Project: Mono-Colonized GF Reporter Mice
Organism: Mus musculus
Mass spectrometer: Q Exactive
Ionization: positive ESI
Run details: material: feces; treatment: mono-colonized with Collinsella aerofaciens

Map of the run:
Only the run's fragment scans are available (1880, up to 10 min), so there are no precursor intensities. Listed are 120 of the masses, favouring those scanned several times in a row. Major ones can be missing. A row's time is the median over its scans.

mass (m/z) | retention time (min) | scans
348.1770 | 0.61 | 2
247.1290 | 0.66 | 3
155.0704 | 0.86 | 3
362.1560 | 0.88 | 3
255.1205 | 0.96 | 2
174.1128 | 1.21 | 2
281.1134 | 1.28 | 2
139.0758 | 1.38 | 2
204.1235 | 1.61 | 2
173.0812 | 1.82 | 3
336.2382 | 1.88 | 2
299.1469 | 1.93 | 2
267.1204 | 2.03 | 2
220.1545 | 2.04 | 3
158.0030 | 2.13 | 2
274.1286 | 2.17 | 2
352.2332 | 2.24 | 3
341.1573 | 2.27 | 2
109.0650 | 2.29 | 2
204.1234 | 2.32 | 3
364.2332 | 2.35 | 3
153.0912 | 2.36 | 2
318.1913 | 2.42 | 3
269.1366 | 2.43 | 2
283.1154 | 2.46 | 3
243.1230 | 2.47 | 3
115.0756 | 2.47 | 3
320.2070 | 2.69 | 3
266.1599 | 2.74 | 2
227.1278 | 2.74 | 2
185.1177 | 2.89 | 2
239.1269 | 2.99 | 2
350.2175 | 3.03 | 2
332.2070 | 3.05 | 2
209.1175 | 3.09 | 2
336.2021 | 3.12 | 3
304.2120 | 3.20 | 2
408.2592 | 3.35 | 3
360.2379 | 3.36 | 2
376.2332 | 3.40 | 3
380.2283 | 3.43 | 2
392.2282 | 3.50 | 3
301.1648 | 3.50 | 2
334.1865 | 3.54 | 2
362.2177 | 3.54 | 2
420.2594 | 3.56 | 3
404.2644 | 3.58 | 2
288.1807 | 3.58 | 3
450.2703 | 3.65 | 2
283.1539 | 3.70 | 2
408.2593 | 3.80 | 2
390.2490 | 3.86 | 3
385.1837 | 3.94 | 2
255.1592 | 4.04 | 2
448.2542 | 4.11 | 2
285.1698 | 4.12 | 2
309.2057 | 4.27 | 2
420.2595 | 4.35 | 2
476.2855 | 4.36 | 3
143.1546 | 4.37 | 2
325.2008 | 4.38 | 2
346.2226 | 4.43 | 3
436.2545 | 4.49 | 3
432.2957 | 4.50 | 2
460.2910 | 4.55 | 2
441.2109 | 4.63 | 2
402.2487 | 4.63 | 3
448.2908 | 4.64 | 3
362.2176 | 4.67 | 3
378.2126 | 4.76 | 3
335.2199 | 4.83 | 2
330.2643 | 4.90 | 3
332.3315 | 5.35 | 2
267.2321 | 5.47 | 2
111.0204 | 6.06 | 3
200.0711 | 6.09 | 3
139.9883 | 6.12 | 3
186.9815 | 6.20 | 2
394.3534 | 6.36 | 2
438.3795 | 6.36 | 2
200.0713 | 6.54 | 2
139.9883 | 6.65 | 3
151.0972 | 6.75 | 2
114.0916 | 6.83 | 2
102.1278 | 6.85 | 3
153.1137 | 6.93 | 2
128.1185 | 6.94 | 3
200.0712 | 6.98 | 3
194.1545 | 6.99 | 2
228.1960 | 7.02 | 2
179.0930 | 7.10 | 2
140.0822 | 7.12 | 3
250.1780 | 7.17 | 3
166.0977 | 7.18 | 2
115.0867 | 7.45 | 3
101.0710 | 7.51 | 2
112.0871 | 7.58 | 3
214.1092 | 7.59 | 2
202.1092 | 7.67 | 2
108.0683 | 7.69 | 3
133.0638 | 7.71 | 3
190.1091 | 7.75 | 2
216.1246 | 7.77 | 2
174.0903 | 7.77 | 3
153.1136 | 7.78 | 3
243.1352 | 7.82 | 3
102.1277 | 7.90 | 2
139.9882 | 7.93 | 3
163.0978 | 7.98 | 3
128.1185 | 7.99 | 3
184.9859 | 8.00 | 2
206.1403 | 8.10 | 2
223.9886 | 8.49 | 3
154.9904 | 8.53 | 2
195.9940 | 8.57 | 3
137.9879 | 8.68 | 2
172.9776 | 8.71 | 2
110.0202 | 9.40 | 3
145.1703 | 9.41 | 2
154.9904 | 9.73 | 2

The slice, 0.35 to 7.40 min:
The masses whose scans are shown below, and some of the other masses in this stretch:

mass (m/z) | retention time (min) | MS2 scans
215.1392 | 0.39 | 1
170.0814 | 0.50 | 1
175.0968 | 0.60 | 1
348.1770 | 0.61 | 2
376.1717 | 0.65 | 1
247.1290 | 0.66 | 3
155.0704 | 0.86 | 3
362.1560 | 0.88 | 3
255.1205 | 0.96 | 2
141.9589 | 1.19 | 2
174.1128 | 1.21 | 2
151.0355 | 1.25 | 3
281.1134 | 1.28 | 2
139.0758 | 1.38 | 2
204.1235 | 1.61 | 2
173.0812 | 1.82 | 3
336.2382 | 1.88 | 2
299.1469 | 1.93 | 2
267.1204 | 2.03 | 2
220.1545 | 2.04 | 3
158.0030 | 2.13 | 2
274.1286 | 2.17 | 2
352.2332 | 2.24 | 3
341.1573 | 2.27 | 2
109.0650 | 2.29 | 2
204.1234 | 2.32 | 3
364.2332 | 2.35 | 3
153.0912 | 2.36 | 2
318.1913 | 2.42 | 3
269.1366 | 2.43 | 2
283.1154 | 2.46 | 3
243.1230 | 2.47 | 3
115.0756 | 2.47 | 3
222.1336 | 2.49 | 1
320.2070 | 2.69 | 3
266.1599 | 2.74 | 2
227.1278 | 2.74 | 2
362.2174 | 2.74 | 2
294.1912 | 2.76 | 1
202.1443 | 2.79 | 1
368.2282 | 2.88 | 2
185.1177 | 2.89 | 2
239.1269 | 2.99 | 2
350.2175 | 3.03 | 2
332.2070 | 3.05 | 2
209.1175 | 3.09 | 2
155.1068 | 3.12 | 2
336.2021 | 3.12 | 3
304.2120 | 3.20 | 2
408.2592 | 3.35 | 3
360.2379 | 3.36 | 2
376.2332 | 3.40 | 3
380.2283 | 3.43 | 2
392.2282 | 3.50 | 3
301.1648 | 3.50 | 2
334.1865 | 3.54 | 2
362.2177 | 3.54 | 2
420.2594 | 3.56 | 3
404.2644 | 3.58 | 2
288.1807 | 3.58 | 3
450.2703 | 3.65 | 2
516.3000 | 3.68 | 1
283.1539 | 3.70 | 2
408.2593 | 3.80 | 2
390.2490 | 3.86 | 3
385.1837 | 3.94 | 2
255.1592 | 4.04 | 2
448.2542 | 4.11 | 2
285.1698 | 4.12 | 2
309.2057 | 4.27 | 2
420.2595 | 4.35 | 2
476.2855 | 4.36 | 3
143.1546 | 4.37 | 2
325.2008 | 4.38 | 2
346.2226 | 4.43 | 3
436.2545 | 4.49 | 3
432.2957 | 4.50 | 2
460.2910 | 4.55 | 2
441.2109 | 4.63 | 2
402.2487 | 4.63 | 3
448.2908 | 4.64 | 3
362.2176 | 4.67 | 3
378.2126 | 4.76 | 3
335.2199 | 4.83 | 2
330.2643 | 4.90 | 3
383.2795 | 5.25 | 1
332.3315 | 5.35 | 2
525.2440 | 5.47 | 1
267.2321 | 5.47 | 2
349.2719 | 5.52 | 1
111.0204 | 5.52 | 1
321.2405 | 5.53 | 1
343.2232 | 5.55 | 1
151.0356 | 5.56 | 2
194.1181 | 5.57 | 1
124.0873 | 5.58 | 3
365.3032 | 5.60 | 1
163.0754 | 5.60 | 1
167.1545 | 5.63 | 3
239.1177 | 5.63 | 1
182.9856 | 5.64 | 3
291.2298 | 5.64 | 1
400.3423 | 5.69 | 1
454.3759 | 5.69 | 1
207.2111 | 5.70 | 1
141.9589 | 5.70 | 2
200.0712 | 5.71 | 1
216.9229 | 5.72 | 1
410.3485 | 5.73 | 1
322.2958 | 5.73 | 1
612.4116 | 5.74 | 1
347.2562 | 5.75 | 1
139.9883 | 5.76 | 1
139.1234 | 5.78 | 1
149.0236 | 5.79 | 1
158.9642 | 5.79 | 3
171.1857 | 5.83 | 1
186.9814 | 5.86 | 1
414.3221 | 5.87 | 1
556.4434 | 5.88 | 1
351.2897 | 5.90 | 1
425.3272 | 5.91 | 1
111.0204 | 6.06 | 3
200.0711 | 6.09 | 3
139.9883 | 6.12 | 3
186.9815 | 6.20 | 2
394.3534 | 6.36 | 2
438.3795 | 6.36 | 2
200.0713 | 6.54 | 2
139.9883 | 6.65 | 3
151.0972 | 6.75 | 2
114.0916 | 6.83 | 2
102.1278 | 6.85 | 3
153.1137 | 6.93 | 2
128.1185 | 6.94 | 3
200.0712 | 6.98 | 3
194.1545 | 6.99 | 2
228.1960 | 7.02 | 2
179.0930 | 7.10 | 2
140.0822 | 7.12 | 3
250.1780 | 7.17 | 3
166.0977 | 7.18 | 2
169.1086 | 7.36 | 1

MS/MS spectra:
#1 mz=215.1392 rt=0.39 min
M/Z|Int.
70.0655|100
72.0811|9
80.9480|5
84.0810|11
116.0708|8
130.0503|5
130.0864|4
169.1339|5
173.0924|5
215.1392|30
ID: Ion C10H19N2O3+, likely [M+H]+ of C10H18N2O3; structure open.
Assigned peaks:
70.0655: C4H8N+ loss of C6H11NO3
72.0811: C4H10N+ loss of C6H9NO3
84.0810: C5H10N+ loss of C5H9NO3
116.0708: C5H10NO2+ loss of C5H9NO
130.0503: C5H8NO3+ loss of C5H11N
130.0864: C6H12NO2+ loss of C4H7NO
169.1339: C9H17N2O+ loss of CH2O2
173.0924: C7H13N2O3+ loss of C3H6
215.1392: C10H19N2O3+ (precursor)
Ranked candidates for C10H18N2O3 [M+H]+:
H-Pro-Val-OH, CC(C)C(NC(=O)C1CCCN1)C(=O)O, p=0.16
not listed, p=0.84

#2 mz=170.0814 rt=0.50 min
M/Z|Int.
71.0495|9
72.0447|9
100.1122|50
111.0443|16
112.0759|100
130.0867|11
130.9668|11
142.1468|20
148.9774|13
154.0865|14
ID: Ion formula C8H12NO3+; adduct and structure open.
Assigned peaks:
71.0495: C4H7O+ loss of C4H5NO2
72.0447: C3H6NO+ loss of C5H6O2
111.0443: C6H7O2+ loss of C2H5NO
112.0759: C6H10NO+ loss of C2H2O2

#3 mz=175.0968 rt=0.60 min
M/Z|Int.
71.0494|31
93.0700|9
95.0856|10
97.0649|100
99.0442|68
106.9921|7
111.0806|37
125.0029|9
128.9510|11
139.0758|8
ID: Ion formula C8H15O4+; adduct and structure open.
Assigned peaks:
71.0494: C4H7O+ loss of C4H8O3
93.0700: C7H9+
95.0856: C7H11+ loss of CH4O4
97.0649: C6H9O+ loss of C2H6O3
99.0442: C5H7O2+ loss of C3H8O2
111.0806: C7H11O+ loss of CH2O2 + H2O
139.0758: C8H11O2+ loss of 2 H2O

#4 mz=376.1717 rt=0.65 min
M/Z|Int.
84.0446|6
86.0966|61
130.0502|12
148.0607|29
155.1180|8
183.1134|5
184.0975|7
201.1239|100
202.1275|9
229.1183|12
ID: Level 3: related to the [M+H]+ ion of Val-Glu, CC(C)C(N)C(=O)NC(CCC(=O)O)C(=O)O, with +C5H7NO3 (+129.0426 Da). Formula C15H25N3O8, [M+H]+. Treat the relationship as a lead only.
Assigned peaks:
84.0446: C4H6NO+
130.0502: C5H8NO3+
148.0607: C5H10NO4+
184.0975: C9H14NO3+ loss of C6H12N2O5
201.1239: C9H17N2O3+ loss of C6H9NO5

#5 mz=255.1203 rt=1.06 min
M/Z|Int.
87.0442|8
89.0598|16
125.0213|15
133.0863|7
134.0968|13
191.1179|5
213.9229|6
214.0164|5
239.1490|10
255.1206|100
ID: Small ions: 134.0968 C9H12N+, 133.0863 C6H13O3+, 89.0598 C4H9O2+, 87.0442 C4H7O2+. Commonly read as 133.0863 (polyethylene glycol unit), 89.0598 (polyethylene glycol unit), though other structures fit.

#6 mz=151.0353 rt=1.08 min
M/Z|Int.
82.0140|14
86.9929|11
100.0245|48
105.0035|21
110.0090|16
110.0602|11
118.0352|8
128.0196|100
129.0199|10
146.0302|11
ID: Probably not a sample metabolite as such: magnesium adduct ion, MgC5H7N2O2+.

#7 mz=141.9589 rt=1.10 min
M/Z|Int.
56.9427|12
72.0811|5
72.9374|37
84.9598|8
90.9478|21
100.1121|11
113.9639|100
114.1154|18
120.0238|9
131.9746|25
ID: Likely inorganic or metal-containing ion.

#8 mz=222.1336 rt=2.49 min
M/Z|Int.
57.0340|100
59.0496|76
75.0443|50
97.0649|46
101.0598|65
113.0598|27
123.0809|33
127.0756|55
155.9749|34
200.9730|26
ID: Ion C9H20NO5+, likely [M+NH4]+ of C9H16O5; structure open.
Assigned peaks:
57.0340: C3H5O+ loss of C6H15NO4
59.0496: C3H7O+ loss of C6H13NO4
75.0443: C3H7O2+ loss of C6H13NO3
97.0649: C6H9O+
101.0598: C5H9O2+ loss of C4H11NO3
113.0598: C6H9O2+
127.0756: C7H11O2+

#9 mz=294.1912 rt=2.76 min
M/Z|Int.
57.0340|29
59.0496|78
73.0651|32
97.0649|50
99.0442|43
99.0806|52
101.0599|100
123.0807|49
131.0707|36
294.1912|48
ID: Ion C13H28NO6+, likely [M+NH4]+ of C13H24O6; structure open.
Assigned peaks:
57.0340: C3H5O+
59.0496: C3H7O+
73.0651: C4H9O+
97.0649: C6H9O+
99.0442: C5H7O2+
99.0806: C6H11O+ loss of C7H17NO5
101.0599: C5H9O2+ loss of C8H19NO4
131.0707: C6H11O3+ loss of C7H17NO3
294.1912: C13H28NO6+ (precursor)

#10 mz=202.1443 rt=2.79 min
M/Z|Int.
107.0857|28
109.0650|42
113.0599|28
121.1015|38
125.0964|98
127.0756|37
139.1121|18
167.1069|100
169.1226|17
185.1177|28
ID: Ion C10H20NO3+, likely [M+NH4]+ of C10H16O3; structure open.
Assigned peaks:
107.0857: C8H11+
109.0650: C7H9O+
113.0599: C6H9O2+ loss of C4H11NO
125.0964: C8H13O+ loss of C2H7NO2
127.0756: C7H11O2+ loss of C3H9NO
139.1121: C9H15O+ loss of CH5NO2
167.1069: C10H15O2+ loss of H2O + NH3
185.1177: C10H17O3+ loss of NH3

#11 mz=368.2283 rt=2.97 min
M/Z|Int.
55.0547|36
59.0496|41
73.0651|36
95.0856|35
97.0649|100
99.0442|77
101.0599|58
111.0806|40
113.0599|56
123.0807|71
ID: Ion C16H34NO8+, likely [M+NH4]+ of C16H30O8; structure open.
Assigned peaks:
55.0547: C4H7+
59.0496: C3H7O+
73.0651: C4H9O+
95.0856: C7H11+
97.0649: C6H9O+
99.0442: C5H7O2+
101.0599: C5H9O2+
111.0806: C7H11O+
113.0599: C6H9O2+

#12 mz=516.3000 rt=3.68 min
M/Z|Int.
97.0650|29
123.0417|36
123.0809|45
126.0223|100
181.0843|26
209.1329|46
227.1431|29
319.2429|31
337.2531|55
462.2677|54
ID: [M+H]+ of C26H45NO7S. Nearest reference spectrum Taurocholic acid, CC(CCC(=O)NCCS(=O)(=O)O)C1CCC2C3C(O)CC4CC(O)CCC4(C)C3CC(O)C12C; the fit is partial, so an isomer is as likely.
Assigned peaks:
126.0223: C2H8NO3S+
209.1329: C16H17+
227.1431: C16H19O+
319.2429: C24H31+
337.2531: C24H33O+
462.2677: C26H40NO4S+ loss of 3 H2O

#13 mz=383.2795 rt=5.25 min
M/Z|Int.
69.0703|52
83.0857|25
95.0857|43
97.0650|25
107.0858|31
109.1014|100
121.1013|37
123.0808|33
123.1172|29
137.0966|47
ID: Ion formula C22H39O5+; adduct and structure open.
Assigned peaks:
69.0703: C5H9+
83.0857: C6H11+
95.0857: C7H11+
97.0650: C6H9O+
107.0858: C8H11+
109.1014: C8H13+
123.1172: C9H15+
137.0966: C9H13O+

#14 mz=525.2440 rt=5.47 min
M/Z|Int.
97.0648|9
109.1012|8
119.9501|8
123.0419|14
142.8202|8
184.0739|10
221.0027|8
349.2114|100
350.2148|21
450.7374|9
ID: Mass differences fit C6H8O6 to 349.2114. Small ions: 109.1012 C8H13+, 97.0648 C6H9O+.

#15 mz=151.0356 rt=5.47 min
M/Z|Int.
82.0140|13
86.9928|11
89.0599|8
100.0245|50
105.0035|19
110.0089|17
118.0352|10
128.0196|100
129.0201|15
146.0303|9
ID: Probably not a sample metabolite as such: magnesium adduct ion, MgC5H7N2O2+.

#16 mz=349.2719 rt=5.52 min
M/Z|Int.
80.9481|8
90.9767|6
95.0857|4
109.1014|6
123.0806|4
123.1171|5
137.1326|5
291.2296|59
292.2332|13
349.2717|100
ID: Formula candidates: C20H38NaO3+ 0.12. Small ions: 137.1326 C10H17+, 123.1171 C9H15+, 109.1014 C8H13+, 95.0857 C7H11+.

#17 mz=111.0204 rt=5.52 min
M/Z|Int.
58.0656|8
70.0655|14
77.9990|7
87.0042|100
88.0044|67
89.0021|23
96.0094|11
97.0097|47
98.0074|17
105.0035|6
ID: Unassigned.

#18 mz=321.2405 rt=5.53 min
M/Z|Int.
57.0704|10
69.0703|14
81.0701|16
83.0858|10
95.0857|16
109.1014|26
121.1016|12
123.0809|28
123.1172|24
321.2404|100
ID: Ion formula probably C18H34NaO3+. May be an in-source fragment.
Assigned peaks:
57.0704: C4H9+
69.0703: C5H9+
81.0701: C6H9+
83.0858: C6H11+
95.0857: C7H11+
109.1014: C8H13+
123.1172: C9H15+ loss of C9H19NaO3
321.2404: C18H34NaO3+ (precursor)

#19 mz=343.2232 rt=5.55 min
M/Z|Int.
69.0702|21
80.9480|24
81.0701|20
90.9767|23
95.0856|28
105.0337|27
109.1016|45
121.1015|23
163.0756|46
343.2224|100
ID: Formula candidates: C17H31N2O5+ 0.22. Small ions: 109.1016 C8H13+, 95.0856 C7H11+, 81.0701 C6H9+, 69.0702 C5H9+.

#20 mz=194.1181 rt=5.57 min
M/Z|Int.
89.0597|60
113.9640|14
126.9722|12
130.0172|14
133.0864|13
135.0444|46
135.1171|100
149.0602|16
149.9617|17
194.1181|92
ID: Ion formula probably C11H16NO2+.
Assigned peaks:
135.0444: C8H7O2+ loss of C3H9N
135.1171: C10H15+ loss of CHNO2
149.0602: C9H9O2+ loss of C2H7N
194.1181: C11H16NO2+ (precursor)

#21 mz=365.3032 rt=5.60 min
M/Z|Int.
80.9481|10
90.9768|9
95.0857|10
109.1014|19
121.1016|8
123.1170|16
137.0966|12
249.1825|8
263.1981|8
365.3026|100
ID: Ion formula probably C21H42NaO3+. This scan alone may not settle the call.
Assigned peaks:
95.0857: C7H11+
109.1014: C8H13+
123.1170: C9H15+
137.0966: C9H13O+
249.1825: C14H26NaO2+ loss of C7H16O
263.1981: C15H28NaO2+ loss of C6H14O
365.3026: C21H42NaO3+ (precursor)

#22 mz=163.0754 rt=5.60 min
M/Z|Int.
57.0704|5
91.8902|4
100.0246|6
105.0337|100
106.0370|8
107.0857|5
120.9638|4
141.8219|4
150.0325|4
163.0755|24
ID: Ion C10H11O2+, likely [M+H]+ of C10H10O2; structure open. This scan alone may not settle the call.
Assigned peaks:
105.0337: C7H5O+ loss of C3H6O
107.0857: C8H11+ loss of C2O2
163.0755: C10H11O2+ (precursor)
Ranked candidates for C10H10O2 [M+H]+:
1-(7-methoxycyclohepta-1,3,4,6-tetraen-1-yl)ethanone, COC1=CC=C=CC=C1C(C)=O, p=0.25
Allyl benzoate, C=CCOC(=O)c1ccccc1, p=0.14
1-hexa-1,3,5-triynoxybutan-2-ol, C#CC#CC#COCC(O)CC, p=0.12
not listed, p=0.49

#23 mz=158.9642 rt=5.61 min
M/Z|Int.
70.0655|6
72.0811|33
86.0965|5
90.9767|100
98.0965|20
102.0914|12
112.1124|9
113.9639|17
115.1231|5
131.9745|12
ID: No confident match or formula.

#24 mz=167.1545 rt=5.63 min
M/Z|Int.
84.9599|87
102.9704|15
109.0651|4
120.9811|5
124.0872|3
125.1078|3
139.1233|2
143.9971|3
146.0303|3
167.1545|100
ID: Ion formula probably C10H19N2+. This spectrum alone may not be enough to confirm it. Much of the strong signal is not assigned to this ion.

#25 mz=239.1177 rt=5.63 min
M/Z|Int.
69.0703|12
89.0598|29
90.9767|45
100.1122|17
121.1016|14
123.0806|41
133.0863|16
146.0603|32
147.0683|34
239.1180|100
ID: Ion formula probably C15H15N2O+. This spectrum alone may not be enough to confirm it.

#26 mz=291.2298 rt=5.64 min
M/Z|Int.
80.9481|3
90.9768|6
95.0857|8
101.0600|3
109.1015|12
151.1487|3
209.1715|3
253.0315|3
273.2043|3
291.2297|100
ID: Ion formula C17H32NaO2+; adduct and structure open. Another ion of the same compound would help confirm this.

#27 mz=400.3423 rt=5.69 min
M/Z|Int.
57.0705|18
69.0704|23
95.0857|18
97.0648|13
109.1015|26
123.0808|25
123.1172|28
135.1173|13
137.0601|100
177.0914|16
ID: Ion C23H46NO4+, likely [M+NH4]+ of C23H42O4; structure open. This scan alone may not settle the call.
Assigned peaks:
57.0705: C4H9+
69.0704: C5H9+
95.0857: C7H11+
97.0648: C6H9O+
109.1015: C8H13+
123.1172: C9H15+
135.1173: C10H15+
137.0601: C8H9O2+
177.0914: C11H13O2+

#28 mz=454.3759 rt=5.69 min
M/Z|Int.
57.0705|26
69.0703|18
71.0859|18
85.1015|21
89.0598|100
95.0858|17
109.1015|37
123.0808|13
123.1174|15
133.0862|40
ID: [M+NH4]+ of C23H48O7; a weak lead is CCCCCCCCCCCOCCOCCOCCOCCOCCOCCO or something close to it.
Assigned peaks:
57.0705: C4H9+
69.0703: C5H9+
71.0859: C5H11+
85.1015: C6H13+
89.0598: C4H9O2+
95.0858: C7H11+
109.1015: C8H13+
123.1174: C9H15+
133.0862: C6H13O3+
Ranked candidates for C23H48O7 [M+NH4]+:
CCCCCCCCCCCOCCOCCOCCOCCOCCOCCO, p=0.18
not listed, p=0.82

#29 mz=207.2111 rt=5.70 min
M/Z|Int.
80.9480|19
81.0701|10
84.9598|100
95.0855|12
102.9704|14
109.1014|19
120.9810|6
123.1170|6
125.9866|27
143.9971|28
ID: Ion formula probably C15H27+. This spectrum alone may not be enough to confirm it. Much of the strong signal is not assigned to this ion.

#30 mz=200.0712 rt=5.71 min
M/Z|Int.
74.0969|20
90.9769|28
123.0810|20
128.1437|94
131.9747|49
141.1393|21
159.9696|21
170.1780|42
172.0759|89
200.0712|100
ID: Ion formula probably C12H10NO2+. This spectrum alone may not be enough to confirm it. Much of the strong signal is not assigned to this ion.

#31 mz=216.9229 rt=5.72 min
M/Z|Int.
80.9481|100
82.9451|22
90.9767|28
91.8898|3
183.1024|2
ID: Probably not a sample metabolite as such: salt cluster ion, C2O2ClF3Na3+.

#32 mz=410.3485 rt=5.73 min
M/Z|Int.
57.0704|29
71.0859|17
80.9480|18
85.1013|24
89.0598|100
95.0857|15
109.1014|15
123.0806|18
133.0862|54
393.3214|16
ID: [M+NH4]+ of C21H44O6; a weak lead is 2-[2-[2-[2-(2-undecoxyethoxy)ethoxy]ethoxy]ethoxy]ethanol, CCCCCCCCCCCOCCOCCOCCOCCOCCO or something close to it.
Assigned peaks:
57.0704: C4H9+
71.0859: C5H11+
85.1013: C6H13+
95.0857: C7H11+
109.1014: C8H13+
393.3214: C21H45O6+ loss of NH3

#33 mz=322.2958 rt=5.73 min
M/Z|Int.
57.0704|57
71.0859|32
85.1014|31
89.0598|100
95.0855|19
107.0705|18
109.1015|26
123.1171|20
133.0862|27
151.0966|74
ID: [M+NH4]+ of C17H36O4; a weak lead is 2-[2-(2-undecoxyethoxy)ethoxy]ethanol, CCCCCCCCCCCOCCOCCOCCO or something close to it.
Assigned peaks:
57.0704: C4H9+
71.0859: C5H11+
85.1014: C6H13+
95.0855: C7H11+
107.0705: C4H11O3+
109.1015: C8H13+
123.1171: C9H15+
151.0966: C6H15O4+ loss of C11H25N

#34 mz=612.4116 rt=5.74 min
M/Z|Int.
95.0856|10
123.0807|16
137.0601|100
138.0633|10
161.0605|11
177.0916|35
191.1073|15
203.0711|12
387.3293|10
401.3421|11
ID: Ion C33H58NO9+, likely [M+NH4]+ of C33H54O9; structure open.
Assigned peaks:
95.0856: C7H11+
137.0601: C8H9O2+
161.0605: C10H9O2+
177.0916: C11H13O2+
191.1073: C12H15O2+
203.0711: C12H11O3+
401.3421: C27H45O2+

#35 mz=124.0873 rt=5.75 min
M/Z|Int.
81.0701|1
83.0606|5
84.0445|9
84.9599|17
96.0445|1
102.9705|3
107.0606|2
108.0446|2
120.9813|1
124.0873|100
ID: Ion formula probably C6H10N3+. This spectrum alone may not be enough to confirm it.

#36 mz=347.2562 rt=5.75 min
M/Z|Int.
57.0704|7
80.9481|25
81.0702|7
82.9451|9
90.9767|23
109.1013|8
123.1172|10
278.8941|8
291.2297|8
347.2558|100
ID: Ion formula C20H36NaO3+; adduct and structure open. Another ion of the same compound would help confirm this.

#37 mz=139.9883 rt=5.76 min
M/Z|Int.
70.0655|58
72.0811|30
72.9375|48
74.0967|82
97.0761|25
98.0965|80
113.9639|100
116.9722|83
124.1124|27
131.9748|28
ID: Likely inorganic or metal-containing ion. This scan alone may not settle the call.

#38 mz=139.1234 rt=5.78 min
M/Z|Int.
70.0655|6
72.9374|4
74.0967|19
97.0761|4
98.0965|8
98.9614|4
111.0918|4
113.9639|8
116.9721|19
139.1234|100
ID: Ion formula probably C8H15N2+. This spectrum alone may not be enough to confirm it.

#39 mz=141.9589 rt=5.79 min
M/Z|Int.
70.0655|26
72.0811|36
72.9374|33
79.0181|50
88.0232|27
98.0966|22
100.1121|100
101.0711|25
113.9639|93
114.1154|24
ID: Mass differences fit CO to 113.9639.

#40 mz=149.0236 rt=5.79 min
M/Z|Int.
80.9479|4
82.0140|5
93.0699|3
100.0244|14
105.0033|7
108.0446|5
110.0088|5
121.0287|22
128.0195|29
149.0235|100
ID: Ion formula C8H5O3+; adduct and structure open. This scan alone may not settle the call.

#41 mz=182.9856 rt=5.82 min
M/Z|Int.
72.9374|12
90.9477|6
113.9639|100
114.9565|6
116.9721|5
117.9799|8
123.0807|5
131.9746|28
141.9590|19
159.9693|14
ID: Likely inorganic or metal-containing ion.

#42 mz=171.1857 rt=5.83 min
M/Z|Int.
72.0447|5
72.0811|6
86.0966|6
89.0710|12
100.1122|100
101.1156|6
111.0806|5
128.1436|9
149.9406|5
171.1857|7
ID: Ion C10H23N2+, likely [M+H]+ of C10H22N2; structure open.
Assigned peaks:
72.0811: C4H10N+ loss of C6H13N
86.0966: C5H12N+ loss of C5H11N
100.1122: C6H14N+ loss of C4H9N
128.1436: C8H18N+ loss of C2H5N
171.1857: C10H23N2+ (precursor)

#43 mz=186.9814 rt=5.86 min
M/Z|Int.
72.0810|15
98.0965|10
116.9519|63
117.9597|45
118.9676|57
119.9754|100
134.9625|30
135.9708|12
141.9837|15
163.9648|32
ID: Likely inorganic or metal-containing ion.

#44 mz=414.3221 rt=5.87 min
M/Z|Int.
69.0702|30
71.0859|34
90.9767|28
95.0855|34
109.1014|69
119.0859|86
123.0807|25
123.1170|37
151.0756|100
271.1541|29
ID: Ion formula probably C23H44NO5+.
Assigned peaks:
69.0702: C5H9+
71.0859: C5H11+
95.0855: C7H11+
109.1014: C8H13+
119.0859: C9H11+
123.1170: C9H15+
151.0756: C9H11O2+
271.1541: C14H23O5+ loss of C9H21N

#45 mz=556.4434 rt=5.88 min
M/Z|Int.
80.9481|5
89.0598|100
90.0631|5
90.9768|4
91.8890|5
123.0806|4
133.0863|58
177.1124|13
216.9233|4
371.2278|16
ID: Likely Octaethylene glycol monododecyl ether, CCCCCCCCCCCCOCCOCCOCCOCCOCCOCCOCCOCCO or a close isomer (C28H58O9, [M+NH4]+). Class: Organooxygen compounds.
Assigned peaks:
89.0598: C4H9O2+
133.0863: C6H13O3+
177.1124: C8H17O4+
371.2278: C16H35O9+ loss of C12H27N

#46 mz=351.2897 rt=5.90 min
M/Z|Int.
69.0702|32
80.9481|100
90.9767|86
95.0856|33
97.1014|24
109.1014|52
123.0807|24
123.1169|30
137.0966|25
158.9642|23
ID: Ion formula probably C22H39O3+.
Assigned peaks:
69.0702: C5H9+
95.0856: C7H11+
97.1014: C7H13+
109.1014: C8H13+
123.1169: C9H15+
137.0966: C9H13O+

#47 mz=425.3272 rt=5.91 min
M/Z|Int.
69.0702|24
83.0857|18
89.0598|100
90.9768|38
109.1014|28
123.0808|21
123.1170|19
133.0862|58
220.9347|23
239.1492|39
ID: Ion C25H45O5+, likely [M+H]+ of C25H44O5; structure open. This scan alone may not settle the call.
Assigned peaks:
69.0702: C5H9+
83.0857: C6H11+
109.1014: C8H13+
123.1170: C9H15+

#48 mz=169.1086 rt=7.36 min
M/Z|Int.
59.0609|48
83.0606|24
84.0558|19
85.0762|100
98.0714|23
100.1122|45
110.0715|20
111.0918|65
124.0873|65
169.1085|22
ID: Ion formula C7H13N4O+; adduct and structure open.
Assigned peaks:
59.0609: C2H7N2+ loss of C5H6N2O
83.0606: C4H7N2+ loss of C3H6N2O
84.0558: C3H6N3+ loss of C4H7NO
85.0762: C4H9N2+ loss of C3H4N2O
98.0714: C4H8N3+ loss of C3H5NO
110.0715: C5H8N3+ loss of C2H5NO
111.0918: C6H11N2+ loss of CH2N2O
124.0873: C6H10N3+ loss of CH3NO
169.1085: C7H13N4O+ (precursor)

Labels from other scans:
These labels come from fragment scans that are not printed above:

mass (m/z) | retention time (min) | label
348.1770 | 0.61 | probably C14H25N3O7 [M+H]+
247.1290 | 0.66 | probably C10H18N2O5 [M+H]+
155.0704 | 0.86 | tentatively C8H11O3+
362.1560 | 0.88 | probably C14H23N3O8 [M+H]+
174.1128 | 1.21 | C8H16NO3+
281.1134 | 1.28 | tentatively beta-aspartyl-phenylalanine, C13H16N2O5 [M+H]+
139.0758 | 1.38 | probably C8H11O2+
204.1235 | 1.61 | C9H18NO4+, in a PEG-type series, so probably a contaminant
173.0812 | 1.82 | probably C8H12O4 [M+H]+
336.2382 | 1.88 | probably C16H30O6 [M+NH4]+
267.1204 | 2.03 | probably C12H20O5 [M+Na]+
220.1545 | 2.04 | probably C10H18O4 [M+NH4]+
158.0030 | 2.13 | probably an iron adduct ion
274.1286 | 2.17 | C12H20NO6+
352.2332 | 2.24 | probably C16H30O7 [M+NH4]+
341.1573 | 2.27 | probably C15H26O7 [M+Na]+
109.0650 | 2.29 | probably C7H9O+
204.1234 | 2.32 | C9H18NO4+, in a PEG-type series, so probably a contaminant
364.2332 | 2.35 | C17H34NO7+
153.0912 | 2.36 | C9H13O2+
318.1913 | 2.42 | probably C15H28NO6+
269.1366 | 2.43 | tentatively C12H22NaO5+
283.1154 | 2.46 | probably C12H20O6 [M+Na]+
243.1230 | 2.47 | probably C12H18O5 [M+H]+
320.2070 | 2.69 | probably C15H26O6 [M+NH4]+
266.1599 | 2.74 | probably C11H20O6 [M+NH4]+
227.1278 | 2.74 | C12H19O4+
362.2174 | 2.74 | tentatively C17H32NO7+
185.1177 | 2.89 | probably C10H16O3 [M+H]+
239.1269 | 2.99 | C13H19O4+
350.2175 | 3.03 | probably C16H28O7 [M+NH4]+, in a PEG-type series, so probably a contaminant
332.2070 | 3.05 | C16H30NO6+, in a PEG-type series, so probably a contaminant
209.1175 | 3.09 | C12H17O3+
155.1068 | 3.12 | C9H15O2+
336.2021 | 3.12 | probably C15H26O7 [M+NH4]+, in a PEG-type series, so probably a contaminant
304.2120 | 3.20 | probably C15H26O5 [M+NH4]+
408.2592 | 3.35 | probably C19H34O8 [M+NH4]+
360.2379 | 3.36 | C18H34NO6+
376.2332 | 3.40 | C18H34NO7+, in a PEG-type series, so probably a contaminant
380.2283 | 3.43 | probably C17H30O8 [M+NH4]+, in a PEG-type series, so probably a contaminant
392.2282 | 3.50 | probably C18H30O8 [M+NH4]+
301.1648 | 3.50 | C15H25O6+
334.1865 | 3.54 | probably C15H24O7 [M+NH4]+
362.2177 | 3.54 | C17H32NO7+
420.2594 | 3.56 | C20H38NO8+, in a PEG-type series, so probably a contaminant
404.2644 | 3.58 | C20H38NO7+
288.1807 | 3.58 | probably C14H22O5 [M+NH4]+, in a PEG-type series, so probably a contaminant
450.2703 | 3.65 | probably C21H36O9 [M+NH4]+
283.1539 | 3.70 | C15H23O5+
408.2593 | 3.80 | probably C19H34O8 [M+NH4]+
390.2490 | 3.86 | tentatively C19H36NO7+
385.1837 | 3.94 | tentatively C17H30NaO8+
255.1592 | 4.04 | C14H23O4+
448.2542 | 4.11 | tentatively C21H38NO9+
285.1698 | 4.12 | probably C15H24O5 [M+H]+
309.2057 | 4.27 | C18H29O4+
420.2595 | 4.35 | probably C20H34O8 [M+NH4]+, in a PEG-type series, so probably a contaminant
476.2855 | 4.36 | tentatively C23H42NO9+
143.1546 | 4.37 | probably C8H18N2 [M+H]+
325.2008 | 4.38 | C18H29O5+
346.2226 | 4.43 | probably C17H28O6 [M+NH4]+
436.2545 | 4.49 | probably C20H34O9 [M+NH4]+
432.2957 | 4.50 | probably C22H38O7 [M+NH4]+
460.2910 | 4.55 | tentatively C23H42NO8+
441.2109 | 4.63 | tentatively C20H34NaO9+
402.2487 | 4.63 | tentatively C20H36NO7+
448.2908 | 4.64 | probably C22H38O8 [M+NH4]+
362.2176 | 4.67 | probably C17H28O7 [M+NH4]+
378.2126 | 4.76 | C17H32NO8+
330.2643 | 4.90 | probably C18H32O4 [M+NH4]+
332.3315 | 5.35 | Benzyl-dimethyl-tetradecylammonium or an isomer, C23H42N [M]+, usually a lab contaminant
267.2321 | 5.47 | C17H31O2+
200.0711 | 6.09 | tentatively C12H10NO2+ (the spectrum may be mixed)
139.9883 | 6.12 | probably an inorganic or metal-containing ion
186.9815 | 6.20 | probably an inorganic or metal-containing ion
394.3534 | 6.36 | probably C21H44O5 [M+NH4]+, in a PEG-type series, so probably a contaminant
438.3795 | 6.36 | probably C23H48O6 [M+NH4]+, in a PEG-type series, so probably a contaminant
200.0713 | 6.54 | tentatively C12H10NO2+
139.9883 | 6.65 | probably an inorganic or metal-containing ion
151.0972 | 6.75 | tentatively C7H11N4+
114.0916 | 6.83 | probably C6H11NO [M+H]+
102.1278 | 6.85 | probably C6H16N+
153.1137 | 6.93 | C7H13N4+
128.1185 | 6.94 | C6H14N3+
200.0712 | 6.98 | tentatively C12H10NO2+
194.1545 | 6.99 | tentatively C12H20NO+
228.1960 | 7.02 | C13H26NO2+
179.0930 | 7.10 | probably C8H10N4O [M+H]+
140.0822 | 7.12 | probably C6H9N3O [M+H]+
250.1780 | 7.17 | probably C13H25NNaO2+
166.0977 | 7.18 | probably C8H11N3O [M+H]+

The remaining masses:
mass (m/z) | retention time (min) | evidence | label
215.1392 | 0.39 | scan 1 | probably C10H18N2O3 [M+H]+
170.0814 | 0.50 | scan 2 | C8H12NO3+
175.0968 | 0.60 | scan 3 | C8H15O4+
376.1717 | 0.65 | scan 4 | probably C15H25N3O8 [M+H]+
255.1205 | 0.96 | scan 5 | unassigned
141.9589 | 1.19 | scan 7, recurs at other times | probably an inorganic or metal-containing ion (perhaps background, or a peak's tail)
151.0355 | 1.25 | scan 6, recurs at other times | probably a magnesium adduct ion (perhaps background, or a peak's tail)
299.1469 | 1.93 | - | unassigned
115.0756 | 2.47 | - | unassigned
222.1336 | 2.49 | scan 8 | probably C9H16O5 [M+NH4]+
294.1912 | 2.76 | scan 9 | probably C13H24O6 [M+NH4]+
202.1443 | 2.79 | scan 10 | probably C10H16O3 [M+NH4]+, in a PEG-type series, so probably a contaminant
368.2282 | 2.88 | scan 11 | probably C16H30O8 [M+NH4]+
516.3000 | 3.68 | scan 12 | tentatively Taurocholic acid or an isomer, C26H45NO7S [M+H]+
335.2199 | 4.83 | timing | probably [M+Na]+ of the molecule that gives 330.2643 (C18H32O4)
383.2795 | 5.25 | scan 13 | C22H39O5+
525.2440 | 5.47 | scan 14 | unassigned
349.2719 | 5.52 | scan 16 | unassigned
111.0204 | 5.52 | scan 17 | unassigned
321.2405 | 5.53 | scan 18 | tentatively C18H34NaO3+
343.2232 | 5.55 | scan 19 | unassigned
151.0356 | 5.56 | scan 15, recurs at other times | probably a magnesium adduct ion (perhaps background, or a peak's tail)
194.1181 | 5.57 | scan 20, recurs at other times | tentatively C11H16NO2+ (perhaps background, or a peak's tail)
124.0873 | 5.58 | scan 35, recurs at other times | tentatively C6H10N3+ (perhaps background, or a peak's tail)
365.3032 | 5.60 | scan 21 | tentatively C21H42NaO3+
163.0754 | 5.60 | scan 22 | probably C10H10O2 [M+H]+
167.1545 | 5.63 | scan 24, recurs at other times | tentatively C10H19N2+ (the spectrum may be mixed) (perhaps background, or a peak's tail)
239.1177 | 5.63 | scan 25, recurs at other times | tentatively C15H15N2O+ (perhaps background, or a peak's tail)
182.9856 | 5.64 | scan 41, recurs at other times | probably an inorganic or metal-containing ion (perhaps background, or a peak's tail)
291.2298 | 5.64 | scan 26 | probably C17H32NaO2+
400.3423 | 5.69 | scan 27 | probably C23H42O4 [M+NH4]+
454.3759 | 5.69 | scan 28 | tentatively CCCCCCCCCCCOCCOCCOCCOCCOCCOCCO or an isomer, C23H48O7 [M+NH4]+, usually a lab contaminant
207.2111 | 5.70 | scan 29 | tentatively C15H27+ (the spectrum may be mixed)
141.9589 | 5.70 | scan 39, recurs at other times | unassigned (perhaps background, or a peak's tail)
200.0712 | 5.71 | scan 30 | tentatively C12H10NO2+ (the spectrum may be mixed)
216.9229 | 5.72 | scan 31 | probably a salt cluster ion
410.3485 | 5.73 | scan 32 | tentatively 2-[2-[2-[2-(2-undecoxyethoxy)ethoxy]ethoxy]ethoxy]ethanol or an isomer, C21H44O6 [M+NH4]+, usually a lab contaminant
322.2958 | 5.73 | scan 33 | tentatively 2-[2-(2-undecoxyethoxy)ethoxy]ethanol or an isomer, C17H36O4 [M+NH4]+, usually a lab contaminant
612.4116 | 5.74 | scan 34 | probably C33H54O9 [M+NH4]+
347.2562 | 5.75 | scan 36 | probably C20H36NaO3+
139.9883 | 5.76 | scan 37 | probably an inorganic or metal-containing ion
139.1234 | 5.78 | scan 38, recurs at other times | tentatively C8H15N2+ (perhaps background, or a peak's tail)
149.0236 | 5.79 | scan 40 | probably C8H5O3+
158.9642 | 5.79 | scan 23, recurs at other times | unassigned (perhaps background, or a peak's tail)
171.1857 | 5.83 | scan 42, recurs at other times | probably C10H22N2 [M+H]+ (perhaps background, or a peak's tail)
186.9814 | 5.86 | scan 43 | probably an inorganic or metal-containing ion
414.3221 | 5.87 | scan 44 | tentatively C23H44NO5+
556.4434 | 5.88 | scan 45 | likely Octaethylene glycol monododecyl ether or an isomer, C28H58O9 [M+NH4]+, usually a lab contaminant
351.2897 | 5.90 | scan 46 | tentatively C22H39O3+
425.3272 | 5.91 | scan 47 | probably C25H44O5 [M+H]+
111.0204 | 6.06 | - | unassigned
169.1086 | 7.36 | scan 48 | C7H13N4O+

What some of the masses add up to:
- At 4.90 min, 2 masses probably come from one molecule, C18H32O4: 330.2643 [M+NH4]+ and 335.2199 [M+Na]+.